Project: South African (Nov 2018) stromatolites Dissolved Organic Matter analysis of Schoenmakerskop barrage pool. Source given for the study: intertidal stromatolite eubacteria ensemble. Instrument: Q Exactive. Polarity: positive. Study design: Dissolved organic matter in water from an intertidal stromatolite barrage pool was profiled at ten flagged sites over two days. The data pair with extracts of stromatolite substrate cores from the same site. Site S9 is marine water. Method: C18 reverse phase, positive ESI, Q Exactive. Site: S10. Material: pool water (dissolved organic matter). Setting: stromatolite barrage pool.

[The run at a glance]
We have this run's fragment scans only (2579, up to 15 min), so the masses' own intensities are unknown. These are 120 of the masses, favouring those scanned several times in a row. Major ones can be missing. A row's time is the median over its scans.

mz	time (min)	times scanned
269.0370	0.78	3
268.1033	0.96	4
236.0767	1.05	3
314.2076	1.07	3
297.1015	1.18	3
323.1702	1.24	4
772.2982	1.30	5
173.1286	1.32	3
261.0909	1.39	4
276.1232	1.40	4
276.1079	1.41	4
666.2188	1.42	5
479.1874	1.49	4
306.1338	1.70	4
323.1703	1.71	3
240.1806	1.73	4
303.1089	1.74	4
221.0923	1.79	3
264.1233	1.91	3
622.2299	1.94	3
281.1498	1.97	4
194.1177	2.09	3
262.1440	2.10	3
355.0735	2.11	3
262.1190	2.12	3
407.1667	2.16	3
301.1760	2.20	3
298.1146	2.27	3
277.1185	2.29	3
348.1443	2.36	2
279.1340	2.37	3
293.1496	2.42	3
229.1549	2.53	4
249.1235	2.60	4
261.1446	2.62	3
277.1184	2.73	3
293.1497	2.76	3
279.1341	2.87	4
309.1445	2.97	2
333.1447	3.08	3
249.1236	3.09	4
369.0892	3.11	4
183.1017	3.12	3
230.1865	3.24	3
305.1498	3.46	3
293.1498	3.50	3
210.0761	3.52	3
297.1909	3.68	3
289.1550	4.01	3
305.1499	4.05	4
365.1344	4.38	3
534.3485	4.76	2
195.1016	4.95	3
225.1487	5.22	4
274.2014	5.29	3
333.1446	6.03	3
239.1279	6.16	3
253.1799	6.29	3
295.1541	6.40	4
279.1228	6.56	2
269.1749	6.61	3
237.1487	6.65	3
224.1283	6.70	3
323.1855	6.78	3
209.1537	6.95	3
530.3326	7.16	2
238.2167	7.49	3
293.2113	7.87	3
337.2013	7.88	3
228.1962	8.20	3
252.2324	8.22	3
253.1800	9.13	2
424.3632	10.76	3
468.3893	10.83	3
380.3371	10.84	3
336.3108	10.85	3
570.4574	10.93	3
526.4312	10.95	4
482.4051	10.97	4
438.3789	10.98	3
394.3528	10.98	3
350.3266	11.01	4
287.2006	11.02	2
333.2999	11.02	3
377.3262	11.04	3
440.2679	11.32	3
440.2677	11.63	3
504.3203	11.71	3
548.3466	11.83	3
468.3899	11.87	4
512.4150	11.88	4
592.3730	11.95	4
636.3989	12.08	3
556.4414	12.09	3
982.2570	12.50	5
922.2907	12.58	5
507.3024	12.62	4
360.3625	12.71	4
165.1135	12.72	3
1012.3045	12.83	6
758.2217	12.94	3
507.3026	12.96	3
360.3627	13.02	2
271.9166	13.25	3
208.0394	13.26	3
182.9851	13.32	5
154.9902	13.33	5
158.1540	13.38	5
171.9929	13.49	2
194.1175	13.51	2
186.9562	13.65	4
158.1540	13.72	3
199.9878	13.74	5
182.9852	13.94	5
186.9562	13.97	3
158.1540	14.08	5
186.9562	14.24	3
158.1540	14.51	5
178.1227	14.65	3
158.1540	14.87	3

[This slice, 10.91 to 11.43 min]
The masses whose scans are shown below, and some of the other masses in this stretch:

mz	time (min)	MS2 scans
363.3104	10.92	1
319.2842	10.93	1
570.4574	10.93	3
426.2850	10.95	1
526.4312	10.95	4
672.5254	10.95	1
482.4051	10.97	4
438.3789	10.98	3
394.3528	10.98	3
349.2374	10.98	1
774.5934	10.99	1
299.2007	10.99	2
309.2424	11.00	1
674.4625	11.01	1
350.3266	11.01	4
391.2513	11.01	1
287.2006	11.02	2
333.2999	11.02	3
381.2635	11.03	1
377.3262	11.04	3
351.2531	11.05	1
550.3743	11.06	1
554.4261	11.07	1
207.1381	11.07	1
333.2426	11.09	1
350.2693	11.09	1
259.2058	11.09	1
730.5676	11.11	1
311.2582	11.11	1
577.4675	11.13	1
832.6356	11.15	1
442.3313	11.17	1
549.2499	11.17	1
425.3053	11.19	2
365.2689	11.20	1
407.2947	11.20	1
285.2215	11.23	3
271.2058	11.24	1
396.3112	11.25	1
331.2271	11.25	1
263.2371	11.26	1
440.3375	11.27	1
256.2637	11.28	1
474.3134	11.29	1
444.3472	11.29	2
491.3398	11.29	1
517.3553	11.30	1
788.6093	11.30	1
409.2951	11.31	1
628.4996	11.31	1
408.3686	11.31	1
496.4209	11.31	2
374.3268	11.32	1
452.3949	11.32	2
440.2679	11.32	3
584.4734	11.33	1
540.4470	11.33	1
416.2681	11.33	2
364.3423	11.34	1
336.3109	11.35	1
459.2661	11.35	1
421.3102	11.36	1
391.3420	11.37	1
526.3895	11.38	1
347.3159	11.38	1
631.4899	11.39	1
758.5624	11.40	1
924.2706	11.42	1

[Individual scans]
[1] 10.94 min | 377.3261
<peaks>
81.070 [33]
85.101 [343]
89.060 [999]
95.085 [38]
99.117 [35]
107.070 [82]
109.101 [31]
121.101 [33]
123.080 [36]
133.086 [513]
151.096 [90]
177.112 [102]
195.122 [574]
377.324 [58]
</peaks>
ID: Ion formula C21H45O5+; adduct and structure open. (p = 1.00). Class: Organooxygen compounds.
Peak formulas, by exact mass: 377.324 C21H45O5+ precursor; 195.122 C8H19O5+; 151.096 C6H15O4+; 107.070 C4H11O3+; 85.101 C6H13+

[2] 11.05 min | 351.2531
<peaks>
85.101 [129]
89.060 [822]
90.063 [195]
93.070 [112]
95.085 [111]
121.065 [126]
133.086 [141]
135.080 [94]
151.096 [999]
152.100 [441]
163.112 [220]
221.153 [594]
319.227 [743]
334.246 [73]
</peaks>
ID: Ion C21H35O4+, likely [M+H]+ of C21H34O4; structure open. (p = 0.94).
Peak formulas, by exact mass: 319.227 C20H31O3+ loss of CH4O; 221.153 C14H21O2+; 163.112 C11H15O+; 151.096 C6H15O4+; 135.080 C9H11O+; 121.065 C8H9O+; 95.085 C7H11+; 93.070 C7H9+; 85.101 C6H13+

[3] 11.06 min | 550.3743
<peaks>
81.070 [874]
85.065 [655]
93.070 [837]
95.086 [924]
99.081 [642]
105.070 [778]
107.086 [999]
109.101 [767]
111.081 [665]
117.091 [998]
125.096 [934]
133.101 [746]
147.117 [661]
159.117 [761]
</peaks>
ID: Ion formula C31H52NO7+; adduct and structure open. (p = 1.00).
Peak formulas, by exact mass: 159.117 C12H15+; 147.117 C11H15+; 133.101 C10H13+; 125.096 C8H13O+; 117.091 C6H13O2+; 111.081 C7H11O+; 109.101 C8H13+; 107.086 C8H11+; 105.070 C8H9+; 99.081 C6H11O+; 95.086 C7H11+; 93.070 C7H9+; 85.065 C5H9O+; 81.070 C6H9+

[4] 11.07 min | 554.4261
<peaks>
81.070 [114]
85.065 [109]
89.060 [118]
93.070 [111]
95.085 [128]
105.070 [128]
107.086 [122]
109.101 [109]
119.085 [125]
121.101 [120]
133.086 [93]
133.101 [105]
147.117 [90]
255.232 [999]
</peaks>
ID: [M+NH4]+ of C28H56O9; a weak lead is CCCCCCCCCCCCCOCCOCCOCCOCCOCCOCCOCC(=O)OC or something close to it. A better scan would help confirm this. (p = 0.53).
Peak formulas, by exact mass: 255.232 C16H31O2+; 147.117 C11H15+; 133.101 C10H13+; 133.086 C6H13O3+; 119.085 C9H11+; 109.101 C8H13+; 107.086 C8H11+; 105.070 C8H9+; 95.085 C7H11+; 93.070 C7H9+; 89.060 C4H9O2+; 85.065 C5H9O+; 81.070 C6H9+

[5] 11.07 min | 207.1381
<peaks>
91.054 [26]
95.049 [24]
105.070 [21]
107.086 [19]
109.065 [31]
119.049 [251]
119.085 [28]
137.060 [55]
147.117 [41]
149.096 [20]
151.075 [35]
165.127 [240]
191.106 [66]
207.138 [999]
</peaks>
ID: Ion formula C13H19O2+; adduct and structure open. (p = 1.00).
Peak formulas, by exact mass: 207.138 C13H19O2+ precursor; 191.106 C12H15O2+ loss of CH4; 165.127 C11H17O+ loss of C2H2O; 151.075 C9H11O2+ loss of C4H8; 149.096 C10H13O+ loss of C3H6O; 147.117 C11H15+ loss of C2H4O2; 137.060 C8H9O2+ loss of C5H10; 119.085 C9H11+ loss of C4H8O2; 119.049 C8H7O+ loss of C5H12O; 109.065 C7H9O+ loss of C6H10O; 107.086 C8H11+; 105.070 C8H9+; 95.049 C6H7O+; 91.054 C7H7+

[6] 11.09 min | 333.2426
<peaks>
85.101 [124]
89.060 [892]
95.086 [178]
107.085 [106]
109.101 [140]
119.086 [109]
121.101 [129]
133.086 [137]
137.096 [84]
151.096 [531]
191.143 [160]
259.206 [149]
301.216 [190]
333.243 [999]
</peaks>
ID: Ion C21H33O3+, likely [M+H]+ of C21H32O3; structure open. (p = 0.81).
Peak formulas, by exact mass: 333.243 C21H33O3+ precursor; 301.216 C20H29O2+ loss of CH4O; 259.206 C18H27O+ loss of C3H6O2; 191.143 C13H19O+; 137.096 C9H13O+; 119.086 C9H11+; 109.101 C8H13+; 107.085 C8H11+; 95.086 C7H11+; 85.101 C6H13+

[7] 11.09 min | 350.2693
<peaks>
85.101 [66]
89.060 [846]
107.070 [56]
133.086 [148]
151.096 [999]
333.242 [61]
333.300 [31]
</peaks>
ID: Comes out with scan 6, and the two masses fit one molecule, C21H32O3, as [M+H]+ there and [M+NH4]+ here. The ion is then C21H36NO3+.

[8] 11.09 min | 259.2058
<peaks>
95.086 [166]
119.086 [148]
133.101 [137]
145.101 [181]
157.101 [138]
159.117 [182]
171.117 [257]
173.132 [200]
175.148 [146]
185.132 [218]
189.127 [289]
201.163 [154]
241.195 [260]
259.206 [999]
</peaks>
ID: Ion formula C18H27O+; adduct and structure open. (p = 1.00).
Peak formulas, by exact mass: 259.206 C18H27O+ precursor; 241.195 C18H25+ loss of H2O; 201.163 C15H21+ loss of C3H6O; 189.127 C13H17O+ loss of C5H10; 185.132 C14H17+ loss of C4H10O; 175.148 C13H19+ loss of C5H8O; 173.132 C13H17+ loss of C5H10O; 171.117 C13H15+ loss of C5H12O; 159.117 C12H15+; 157.101 C12H13+; 145.101 C11H13+; 133.101 C10H13+; 119.086 C9H11+; 95.086 C7H11+

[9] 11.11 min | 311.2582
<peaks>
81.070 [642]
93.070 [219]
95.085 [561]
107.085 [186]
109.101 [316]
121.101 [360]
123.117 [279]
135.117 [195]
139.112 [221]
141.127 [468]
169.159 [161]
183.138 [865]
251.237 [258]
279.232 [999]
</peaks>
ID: Likely the lipid FA 18:2;O methyl ester (C19H34O3, [M+H]+). (p = 0.80).
Peak formulas, by exact mass: 279.232 C18H31O2+ loss of CH4O; 251.237 C17H31O+ loss of C2H4O2; 183.138 C11H19O2+; 169.159 C11H21O+; 141.127 C9H17O+; 139.112 C9H15O+; 135.117 C10H15+; 123.117 C9H15+; 109.101 C8H13+; 107.085 C8H11+; 95.085 C7H11+; 93.070 C7H9+; 81.070 C6H9+

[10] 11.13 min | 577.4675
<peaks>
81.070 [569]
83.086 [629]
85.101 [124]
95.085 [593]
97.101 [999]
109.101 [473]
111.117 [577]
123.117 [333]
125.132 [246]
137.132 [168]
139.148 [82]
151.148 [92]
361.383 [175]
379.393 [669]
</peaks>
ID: Likely CC(O)CCCCCCCCCCCCCCCCCCCCCC(O)CCOC1OC(CO)C(O)C(O)C1O or a close isomer (C32H64O8, [M+H]+). (p = 0.77). Class: Fatty Acyls.
Peak formulas, by exact mass: 379.393 C26H51O+; 151.148 C11H19+; 139.148 C10H19+; 137.132 C10H17+; 125.132 C9H17+; 123.117 C9H15+; 111.117 C8H15+; 109.101 C8H13+; 97.101 C7H13+; 95.085 C7H11+; 85.101 C6H13+; 83.086 C6H11+; 81.070 C6H9+

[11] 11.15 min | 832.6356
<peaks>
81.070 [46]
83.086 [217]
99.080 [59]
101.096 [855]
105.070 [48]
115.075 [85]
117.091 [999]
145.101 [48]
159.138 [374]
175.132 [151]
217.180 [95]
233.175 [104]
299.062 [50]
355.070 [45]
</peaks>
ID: Ion C42H90NO14+, likely [M+NH4]+ of C42H86O14; structure open. (p = 0.84). Class: Organooxygen compounds.
Chance of each structure for C42H86O14 [M+NH4]+: 13% CC(O)COC(C)COC(C)COC(C)COC(C)COC(C)COC(C)COC(C)COC(C)COC(C)COC(C)COC(C)COC(C)COC(C)C (in silico); 7% CCCOOCC(C)OCC(C)OCC(C)OCC(C)OCC(C)OCC(C)OCC(C)OCC(C)OCC(C)OCC(C)OCC(C)OCC(C)OCCC; 80% other
Peak formulas, by exact mass: 233.175 C12H25O4+; 217.180 C12H25O3+; 175.132 C9H19O3+; 159.138 C9H19O2+; 145.101 C11H13+; 117.091 C6H13O2+; 115.075 C6H11O2+; 105.070 C8H9+; 101.096 C6H13O+; 99.080 C6H11O+; 83.086 C6H11+; 81.070 C6H9+

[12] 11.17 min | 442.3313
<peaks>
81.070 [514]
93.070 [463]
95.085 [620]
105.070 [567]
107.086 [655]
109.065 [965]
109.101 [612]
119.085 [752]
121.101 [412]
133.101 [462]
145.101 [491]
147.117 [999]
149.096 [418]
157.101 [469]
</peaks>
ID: Ion formula C28H44NO3+; adduct and structure open. (p = 0.96).
Peak formulas, by exact mass: 157.101 C12H13+; 149.096 C10H13O+; 147.117 C11H15+; 145.101 C11H13+; 133.101 C10H13+; 119.085 C9H11+; 109.101 C8H13+; 109.065 C7H9O+; 107.086 C8H11+; 105.070 C8H9+; 95.085 C7H11+; 93.070 C7H9+; 81.070 C6H9+

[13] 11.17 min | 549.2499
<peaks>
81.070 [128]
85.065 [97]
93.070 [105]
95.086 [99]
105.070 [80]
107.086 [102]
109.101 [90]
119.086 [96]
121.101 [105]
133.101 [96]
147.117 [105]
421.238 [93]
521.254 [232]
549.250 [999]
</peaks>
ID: Precursor loses CO to 521.254. Fragments with one fitting formula: 147.117 C11H15+, 133.101 C10H13+, 119.086 C9H11+, 109.101 C8H13+, 107.086 C8H11+, 105.070 C8H9+, 95.086 C7H11+, 93.070 C7H9+, 85.065 C5H9O+, 81.070 C6H9+. Formula candidates: C20H41N2O15+ 0.30; C32H37O8+ 0.11; C33H33N4O4+ 0.10. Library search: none.

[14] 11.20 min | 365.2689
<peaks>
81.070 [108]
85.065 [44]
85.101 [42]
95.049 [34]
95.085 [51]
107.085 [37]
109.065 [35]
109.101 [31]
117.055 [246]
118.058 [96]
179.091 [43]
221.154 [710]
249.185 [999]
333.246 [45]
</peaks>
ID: Ion C22H37O4+, likely [M+H]+ of C22H36O4; structure open. (p = 0.83).
Peak formulas, by exact mass: 249.185 C16H25O2+; 221.154 C14H21O2+; 117.055 C5H9O3+; 95.085 C7H11+; 85.101 C6H13+; 85.065 C5H9O+; 81.070 C6H9+

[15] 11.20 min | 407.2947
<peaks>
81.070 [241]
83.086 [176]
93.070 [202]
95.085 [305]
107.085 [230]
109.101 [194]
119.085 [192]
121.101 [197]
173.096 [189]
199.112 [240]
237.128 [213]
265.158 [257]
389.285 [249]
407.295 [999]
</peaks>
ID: Ion formula C28H39O2+; adduct and structure open. (p = 0.97).
Peak formulas, by exact mass: 407.295 C28H39O2+ precursor; 389.285 C28H37O+ loss of H2O; 265.158 C19H21O+; 237.128 C17H17O+; 199.112 C14H15O+; 173.096 C12H13O+; 119.085 C9H11+; 109.101 C8H13+; 107.085 C8H11+; 95.085 C7H11+; 93.070 C7H9+; 83.086 C6H11+; 81.070 C6H9+

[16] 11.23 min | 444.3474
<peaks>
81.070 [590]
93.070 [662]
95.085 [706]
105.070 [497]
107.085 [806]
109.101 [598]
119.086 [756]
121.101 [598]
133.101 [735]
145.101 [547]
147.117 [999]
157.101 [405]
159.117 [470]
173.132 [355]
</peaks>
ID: Ion C28H46NO3+, likely [M+NH4]+ of C28H42O3; structure open. (p = 0.94).
Peak formulas, by exact mass: 173.132 C13H17+; 159.117 C12H15+; 157.101 C12H13+; 147.117 C11H15+; 145.101 C11H13+; 133.101 C10H13+; 119.086 C9H11+; 109.101 C8H13+; 107.085 C8H11+; 105.070 C8H9+; 95.085 C7H11+; 93.070 C7H9+; 81.070 C6H9+

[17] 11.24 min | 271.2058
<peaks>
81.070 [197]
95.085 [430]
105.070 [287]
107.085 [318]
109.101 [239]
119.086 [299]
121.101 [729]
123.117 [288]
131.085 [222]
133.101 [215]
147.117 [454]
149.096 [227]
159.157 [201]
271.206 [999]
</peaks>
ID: Ion formula C19H27O+; adduct and structure open. (p = 1.00).
Peak formulas, by exact mass: 271.206 C19H27O+ precursor; 149.096 C10H13O+; 147.117 C11H15+; 133.101 C10H13+; 131.085 C10H11+; 123.117 C9H15+; 119.086 C9H11+; 109.101 C8H13+; 107.085 C8H11+; 105.070 C8H9+; 95.085 C7H11+; 81.070 C6H9+

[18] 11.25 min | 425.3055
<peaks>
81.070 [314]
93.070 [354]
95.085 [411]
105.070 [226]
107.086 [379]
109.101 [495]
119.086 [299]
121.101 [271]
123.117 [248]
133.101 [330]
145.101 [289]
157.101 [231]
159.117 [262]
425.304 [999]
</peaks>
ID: Ion formula C28H41O3+; adduct and structure open. (p = 1.00).
Peak formulas, by exact mass: 425.304 C28H41O3+ precursor; 159.117 C12H15+; 157.101 C12H13+; 145.101 C11H13+; 133.101 C10H13+; 123.117 C9H15+; 119.086 C9H11+; 109.101 C8H13+; 107.086 C8H11+; 105.070 C8H9+; 95.085 C7H11+; 93.070 C7H9+; 81.070 C6H9+

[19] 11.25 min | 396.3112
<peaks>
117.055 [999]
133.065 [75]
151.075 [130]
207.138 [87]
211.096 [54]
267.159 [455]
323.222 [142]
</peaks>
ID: Ion formula C23H42NO4+; adduct and structure open. (p = 0.98).
Peak formulas, by exact mass: 323.222 C19H31O4+ loss of C4H11N; 267.159 C15H23O4+; 211.096 C11H15O4+; 207.138 C13H19O2+; 151.075 C9H11O2+; 133.065 C9H9O+; 117.055 C5H9O3+

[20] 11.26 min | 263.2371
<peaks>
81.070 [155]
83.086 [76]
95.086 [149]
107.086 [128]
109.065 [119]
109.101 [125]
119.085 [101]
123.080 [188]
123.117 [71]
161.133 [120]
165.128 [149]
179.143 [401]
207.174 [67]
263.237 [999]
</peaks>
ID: Ion formula C18H31O+; adduct and structure open. (p = 1.00).
Peak formulas, by exact mass: 263.237 C18H31O+ precursor; 207.174 C14H23O+ loss of C4H8; 179.143 C12H19O+ loss of C6H12; 165.128 C11H17O+ loss of C7H14; 161.133 C12H17+; 123.117 C9H15+; 123.080 C8H11O+; 119.085 C9H11+; 109.101 C8H13+; 109.065 C7H9O+; 107.086 C8H11+; 95.086 C7H11+; 83.086 C6H11+; 81.070 C6H9+

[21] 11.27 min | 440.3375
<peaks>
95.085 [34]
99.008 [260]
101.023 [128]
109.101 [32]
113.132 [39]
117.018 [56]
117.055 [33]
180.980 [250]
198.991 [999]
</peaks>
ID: Tentative composition C25H46NO5+. A better scan would help confirm this. Some main peaks are unassigned, so the spectrum may be mixed.

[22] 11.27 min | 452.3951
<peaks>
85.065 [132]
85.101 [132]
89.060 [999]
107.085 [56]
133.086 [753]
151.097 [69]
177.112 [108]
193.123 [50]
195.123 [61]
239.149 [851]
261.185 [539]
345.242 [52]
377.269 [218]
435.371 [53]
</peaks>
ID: Ion C24H54NO6+, likely [M+NH4]+ of C24H50O6; structure open. (p = 0.92). Class: Organooxygen compounds.
Peak formulas, by exact mass: 239.149 C10H23O6+; 195.123 C8H19O5+; 193.123 C12H17O2+; 151.097 C6H15O4+; 107.085 C8H11+; 85.101 C6H13+; 85.065 C5H9O+

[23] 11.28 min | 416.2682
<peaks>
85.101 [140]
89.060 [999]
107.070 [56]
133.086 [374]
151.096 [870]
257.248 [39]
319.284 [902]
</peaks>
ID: [M+NH4]+ of C18H38O7S; a weak lead is 2-[2-(2-dodecoxyethoxy)ethoxy]ethyl hydrogen sulfate, CCCCCCCCCCCCOCCOCCOCCOS(=O)(=O)O or something close to it. (p = 0.70). Class: Organic sulfuric acids and derivatives.
Peak formulas, by exact mass: 319.284 C18H39O4+ loss of H3NO3S; 151.096 C6H15O4+; 133.086 C6H13O3+; 107.070 C4H11O3+; 89.060 C4H9O2+; 85.101 C6H13+

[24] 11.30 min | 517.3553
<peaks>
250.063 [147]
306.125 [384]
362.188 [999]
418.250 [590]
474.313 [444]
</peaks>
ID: Formula candidates: C31H50ClN2O2+ 0.22. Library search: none.

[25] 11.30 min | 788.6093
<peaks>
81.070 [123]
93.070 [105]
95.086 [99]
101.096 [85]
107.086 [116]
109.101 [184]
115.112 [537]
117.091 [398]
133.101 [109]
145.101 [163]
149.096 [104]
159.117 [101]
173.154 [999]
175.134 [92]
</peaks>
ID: Ion C40H86NO13+, likely [M+NH4]+ of C40H82O13; structure open. (p = 0.80). Class: Organooxygen compounds.
Chance of each structure for C40H82O13 [M+NH4]+: 49% CCCCOCC(C)OCC(C)OCC(C)OCC(C)OCC(C)OCC(C)OCC(C)OCC(C)OCC(C)OCC(C)OCC(C)OCC(C)O; 15% CCCCOC(C)COC(C)COC(C)COC(C)COC(C)COC(C)COC(C)COC(C)COC(C)COC(C)COC(C)COC(C)CO; 36% other
Peak formulas, by exact mass: 173.154 C10H21O2+; 159.117 C12H15+; 149.096 C10H13O+; 145.101 C11H13+; 133.101 C10H13+; 117.091 C6H13O2+; 115.112 C7H15O+; 109.101 C8H13+; 107.086 C8H11+; 101.096 C6H13O+; 95.086 C7H11+; 93.070 C7H9+; 81.070 C6H9+

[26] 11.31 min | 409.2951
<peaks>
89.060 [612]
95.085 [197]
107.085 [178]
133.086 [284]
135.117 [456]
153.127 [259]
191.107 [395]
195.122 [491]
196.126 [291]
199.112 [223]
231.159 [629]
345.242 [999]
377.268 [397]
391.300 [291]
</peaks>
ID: Ion C24H41O5+, likely [M+H]+ of C24H40O5; structure open. (p = 0.94).
Peak formulas, by exact mass: 377.268 C23H37O4+ loss of CH4O; 345.242 C22H33O3+; 231.159 C12H23O4+; 199.112 C14H15O+; 195.122 C8H19O5+; 191.107 C12H15O2+; 153.127 C10H17O+; 135.117 C10H15+; 107.085 C8H11+; 95.085 C7H11+

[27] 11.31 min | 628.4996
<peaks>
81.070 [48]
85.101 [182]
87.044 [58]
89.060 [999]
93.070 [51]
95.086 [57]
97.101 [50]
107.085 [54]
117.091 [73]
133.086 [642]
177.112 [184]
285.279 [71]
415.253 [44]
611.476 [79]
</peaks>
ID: Ion C32H70NO10+, likely [M+NH4]+ of C32H66O10; structure open. (p = 0.91). Class: Organooxygen compounds.
Chance of each structure for C32H66O10 [M+NH4]+: 50% CCCCCCCCCCCCCCOCCOCCOCCOCCOCCOCCOCCOCCOCCO; 50% other
Peak formulas, by exact mass: 415.253 C18H39O10+; 285.279 C18H37O2+; 177.112 C8H17O4+; 133.086 C6H13O3+; 117.091 C6H13O2+; 107.085 C8H11+; 97.101 C7H13+; 95.086 C7H11+; 93.070 C7H9+; 89.060 C4H9O2+; 87.044 C4H7O2+; 85.101 C6H13+; 81.070 C6H9+

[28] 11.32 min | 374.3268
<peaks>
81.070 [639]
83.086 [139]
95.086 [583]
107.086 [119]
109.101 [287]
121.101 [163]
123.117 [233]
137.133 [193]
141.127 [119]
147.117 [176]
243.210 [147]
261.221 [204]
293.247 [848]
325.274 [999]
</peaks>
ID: Ion C21H44NO4+, likely [M+NH4]+ of C21H40O4; structure open. (p = 0.98). Class: Fatty Acyls.
Peak formulas, by exact mass: 325.274 C20H37O3+; 293.247 C19H33O2+; 261.221 C18H29O+; 243.210 C18H27+; 147.117 C11H15+; 141.127 C9H17O+; 137.133 C10H17+; 123.117 C9H15+; 109.101 C8H13+; 107.086 C8H11+; 95.086 C7H11+; 83.086 C6H11+; 81.070 C6H9+

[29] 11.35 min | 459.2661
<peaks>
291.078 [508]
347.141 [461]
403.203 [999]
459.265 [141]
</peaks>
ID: Ion formula C29H40KO2+; adduct and structure open. This ion alone may not settle the call. (p = 0.94).
Peak formulas, by exact mass: 459.265 C29H40KO2+ precursor; 403.203 C25H32KO2+ loss of C4H8; 347.141 C21H24KO2+; 291.078 C17H16KO2+

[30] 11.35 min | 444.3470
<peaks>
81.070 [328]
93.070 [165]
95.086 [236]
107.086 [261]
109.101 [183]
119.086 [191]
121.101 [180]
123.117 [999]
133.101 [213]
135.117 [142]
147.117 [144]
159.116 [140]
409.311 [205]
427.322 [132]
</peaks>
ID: Ion formula C28H46NO3+; adduct and structure open. (p = 0.99).
Peak formulas, by exact mass: 427.322 C28H43O3+ loss of NH3; 409.311 C28H41O2+ loss of H2O + NH3; 159.116 C12H15+; 147.117 C11H15+; 135.117 C10H15+; 133.101 C10H13+; 123.117 C9H15+; 119.086 C9H11+; 109.101 C8H13+; 107.086 C8H11+; 95.086 C7H11+; 93.070 C7H9+; 81.070 C6H9+

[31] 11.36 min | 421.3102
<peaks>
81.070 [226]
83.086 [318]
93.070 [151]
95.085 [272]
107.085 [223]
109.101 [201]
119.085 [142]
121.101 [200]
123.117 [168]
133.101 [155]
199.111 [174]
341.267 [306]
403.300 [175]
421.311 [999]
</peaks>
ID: Ion formula C29H41O2+; adduct and structure open. (p = 0.99).
Peak formulas, by exact mass: 421.311 C29H41O2+ precursor; 403.300 C29H39O+ loss of H2O; 199.111 C14H15O+; 133.101 C10H13+; 123.117 C9H15+; 119.085 C9H11+; 109.101 C8H13+; 107.085 C8H11+; 95.085 C7H11+; 93.070 C7H9+; 83.086 C6H11+; 81.070 C6H9+

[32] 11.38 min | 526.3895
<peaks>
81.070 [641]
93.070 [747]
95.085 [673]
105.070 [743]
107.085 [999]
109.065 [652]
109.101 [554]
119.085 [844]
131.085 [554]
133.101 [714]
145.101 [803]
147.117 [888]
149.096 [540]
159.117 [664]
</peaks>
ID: Ion formula C33H52NO4+; adduct and structure open. (p = 0.99).
Peak formulas, by exact mass: 159.117 C12H15+; 149.096 C10H13O+; 147.117 C11H15+; 145.101 C11H13+; 133.101 C10H13+; 131.085 C10H11+; 119.085 C9H11+; 109.101 C8H13+; 109.065 C7H9O+; 107.085 C8H11+; 105.070 C8H9+; 95.085 C7H11+; 93.070 C7H9+; 81.070 C6H9+

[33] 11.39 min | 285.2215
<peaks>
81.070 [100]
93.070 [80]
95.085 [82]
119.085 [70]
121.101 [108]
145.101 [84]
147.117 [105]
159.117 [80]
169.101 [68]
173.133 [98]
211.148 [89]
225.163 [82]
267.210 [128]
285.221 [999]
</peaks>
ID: Ion formula C20H29O+; adduct and structure open. (p = 1.00).
Peak formulas, by exact mass: 285.221 C20H29O+ precursor; 267.210 C20H27+ loss of H2O; 225.163 C17H21+ loss of C3H8O; 211.148 C16H19+ loss of C4H10O; 173.133 C13H17+; 169.101 C13H13+; 159.117 C12H15+; 147.117 C11H15+; 145.101 C11H13+; 119.085 C9H11+; 95.085 C7H11+; 93.070 C7H9+; 81.070 C6H9+

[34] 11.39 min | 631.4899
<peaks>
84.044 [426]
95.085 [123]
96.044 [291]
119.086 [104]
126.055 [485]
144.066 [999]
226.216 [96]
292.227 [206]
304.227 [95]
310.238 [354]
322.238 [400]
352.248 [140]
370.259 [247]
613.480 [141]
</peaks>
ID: Ion C34H67N2O8+, likely [M+H]+ of C34H66N2O8; structure open. (p = 0.84).
Chance of each structure for C34H66N2O8 [M+H]+: 15% CCCCCCCCCCCC(O)CC(=O)NC(C=O)C(NC(=O)CC(O)CCCCCCCCCCC)C(O)C(O)CO; 6% CCCCCCCCCCCC(O)CC(=O)NC1C(O)OC(CO)C(O)C1NC(=O)CC(O)CCCCCCCCCCC (in silico); 79% other
Peak formulas, by exact mass: 613.480 C34H65N2O7+ loss of H2O; 370.259 C20H36NO5+; 322.238 C19H32NO3+; 310.238 C18H32NO3+; 304.227 C19H30NO2+; 292.227 C18H30NO2+; 226.216 C14H28NO+; 144.066 C6H10NO3+; 126.055 C6H8NO2+; 119.086 C9H11+; 96.044 C5H6NO+; 95.085 C7H11+; 84.044 C4H6NO+

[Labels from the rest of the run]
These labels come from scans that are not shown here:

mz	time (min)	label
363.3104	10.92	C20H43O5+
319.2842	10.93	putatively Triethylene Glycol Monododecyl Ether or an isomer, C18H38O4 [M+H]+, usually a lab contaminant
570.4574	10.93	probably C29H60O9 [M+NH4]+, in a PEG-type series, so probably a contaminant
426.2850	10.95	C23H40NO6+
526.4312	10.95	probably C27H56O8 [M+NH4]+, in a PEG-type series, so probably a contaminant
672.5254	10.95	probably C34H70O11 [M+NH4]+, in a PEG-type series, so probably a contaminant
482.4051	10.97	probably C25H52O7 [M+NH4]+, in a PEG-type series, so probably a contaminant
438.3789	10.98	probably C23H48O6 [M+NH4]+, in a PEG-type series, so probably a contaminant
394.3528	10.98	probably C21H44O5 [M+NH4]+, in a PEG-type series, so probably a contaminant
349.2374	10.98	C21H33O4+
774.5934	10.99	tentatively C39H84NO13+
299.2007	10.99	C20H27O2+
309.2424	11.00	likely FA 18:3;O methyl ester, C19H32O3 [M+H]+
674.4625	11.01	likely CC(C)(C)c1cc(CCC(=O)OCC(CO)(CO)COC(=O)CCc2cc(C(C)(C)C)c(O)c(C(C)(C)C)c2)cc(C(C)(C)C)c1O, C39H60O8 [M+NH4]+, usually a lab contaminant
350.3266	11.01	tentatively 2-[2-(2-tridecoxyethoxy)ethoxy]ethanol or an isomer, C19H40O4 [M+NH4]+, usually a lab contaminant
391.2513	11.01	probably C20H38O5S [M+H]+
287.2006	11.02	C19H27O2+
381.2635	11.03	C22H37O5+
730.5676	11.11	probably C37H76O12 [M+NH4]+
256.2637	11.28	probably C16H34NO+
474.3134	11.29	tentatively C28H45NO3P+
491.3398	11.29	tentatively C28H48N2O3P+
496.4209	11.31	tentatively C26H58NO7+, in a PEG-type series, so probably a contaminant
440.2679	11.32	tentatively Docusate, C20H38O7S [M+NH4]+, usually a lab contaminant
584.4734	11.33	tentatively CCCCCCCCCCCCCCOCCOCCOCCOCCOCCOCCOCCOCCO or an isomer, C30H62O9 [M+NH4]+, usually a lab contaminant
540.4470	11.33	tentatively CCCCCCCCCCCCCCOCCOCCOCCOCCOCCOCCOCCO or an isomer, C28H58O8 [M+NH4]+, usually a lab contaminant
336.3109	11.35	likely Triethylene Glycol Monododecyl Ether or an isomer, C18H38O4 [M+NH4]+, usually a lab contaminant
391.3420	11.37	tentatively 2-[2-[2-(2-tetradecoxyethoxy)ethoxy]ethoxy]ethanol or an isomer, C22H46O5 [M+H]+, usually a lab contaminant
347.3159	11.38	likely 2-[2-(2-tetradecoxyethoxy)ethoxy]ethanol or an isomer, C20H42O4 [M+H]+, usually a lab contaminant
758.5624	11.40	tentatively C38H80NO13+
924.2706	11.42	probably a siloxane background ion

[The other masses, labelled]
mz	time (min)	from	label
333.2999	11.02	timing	probably [M+H]+ of the molecule that gives 350.3266 (tentatively 2-[2-(2-tridecoxyethoxy)ethoxy]ethanol or an isomer), usually a lab contaminant
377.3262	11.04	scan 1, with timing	probably [M+H]+ of the molecule that gives 394.3528 (C21H44O5), in a PEG-type series, so probably a contaminant
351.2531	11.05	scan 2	probably C21H34O4 [M+H]+
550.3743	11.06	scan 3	C31H52NO7+
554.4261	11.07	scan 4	tentatively CCCCCCCCCCCCCOCCOCCOCCOCCOCCOCCOCC(=O)OC or an isomer, C28H56O9 [M+NH4]+, usually a lab contaminant
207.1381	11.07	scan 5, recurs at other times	C13H19O2+ (perhaps background, or a peak's tail)
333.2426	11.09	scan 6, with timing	probably [M+H]+ of the molecule that gives 350.2693 (C21H32O3)
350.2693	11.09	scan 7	probably C21H32O3 [M+NH4]+ (the spectrum may be mixed)
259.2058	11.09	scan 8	C18H27O+
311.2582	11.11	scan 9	likely FA 18:2;O methyl ester, C19H34O3 [M+H]+
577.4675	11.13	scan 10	likely CC(O)CCCCCCCCCCCCCCCCCCCCCC(O)CCOC1OC(CO)C(O)C(O)C1O or an isomer, C32H64O8 [M+H]+
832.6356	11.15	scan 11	probably C42H86O14 [M+NH4]+
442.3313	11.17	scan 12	C28H44NO3+
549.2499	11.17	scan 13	unknown
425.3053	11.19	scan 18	C28H41O3+
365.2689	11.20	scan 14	probably C22H36O4 [M+H]+
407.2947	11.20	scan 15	C28H39O2+
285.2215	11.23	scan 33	C20H29O+
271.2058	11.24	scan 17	C19H27O+
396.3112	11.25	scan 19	C23H42NO4+
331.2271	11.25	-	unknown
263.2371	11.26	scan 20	C18H31O+
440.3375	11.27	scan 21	tentatively C25H46NO5+ (the spectrum may be mixed)
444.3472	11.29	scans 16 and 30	probably C28H42O3 [M+NH4]+
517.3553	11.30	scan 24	unknown
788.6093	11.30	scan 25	probably C40H82O13 [M+NH4]+
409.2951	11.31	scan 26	probably C24H40O5 [M+H]+
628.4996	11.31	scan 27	probably C32H66O10 [M+NH4]+, in a PEG-type series, so probably a contaminant
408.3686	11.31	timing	probably [M+NH4]+ of the molecule that gives 391.3420 (C22H46O5), usually a lab contaminant
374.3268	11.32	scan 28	probably C21H40O4 [M+NH4]+
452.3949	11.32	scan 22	probably C24H50O6 [M+NH4]+, in a PEG-type series, so probably a contaminant
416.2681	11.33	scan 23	tentatively 2-[2-(2-dodecoxyethoxy)ethoxy]ethyl hydrogen sulfate or an isomer, C18H38O7S [M+NH4]+, usually a lab contaminant
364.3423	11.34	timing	probably [M+NH4]+ of the molecule that gives 347.3159 (likely 2-[2-(2-tetradecoxyethoxy)ethoxy]ethanol or an isomer), usually a lab contaminant
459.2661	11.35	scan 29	probably C29H40KO2+
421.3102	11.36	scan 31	C29H41O2+
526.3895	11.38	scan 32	C33H52NO4+
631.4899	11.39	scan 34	probably C34H66N2O8 [M+H]+

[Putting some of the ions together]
- At 10.98 min, 2 masses probably come from one molecule, C21H44O5, in a PEG-type series, so probably a contaminant: 394.3528 [M+NH4]+ and 377.3262 [M+H]+.
- At 11.01 min, 2 masses probably come from one molecule, tentatively 2-[2-(2-tridecoxyethoxy)ethoxy]ethanol or an isomer (C19H40O4), usually a lab contaminant: 350.3266 [M+NH4]+ and 333.2999 [M+H]+.
- At 11.09 min, 2 masses probably come from one molecule, C21H32O3: 350.2693 [M+NH4]+ and 333.2426 [M+H]+.
- At 11.37 min, 2 masses probably come from one molecule, tentatively 2-[2-[2-(2-tetradecoxyethoxy)ethoxy]ethoxy]ethanol or an isomer (C22H46O5), usually a lab contaminant: 391.3420 [M+H]+ and 408.3686 [M+NH4]+.
- At 11.38 min, 2 masses probably come from one molecule, likely 2-[2-(2-tetradecoxyethoxy)ethoxy]ethanol or an isomer (C20H42O4), usually a lab contaminant: 347.3159 [M+H]+ and 364.3423 [M+NH4]+.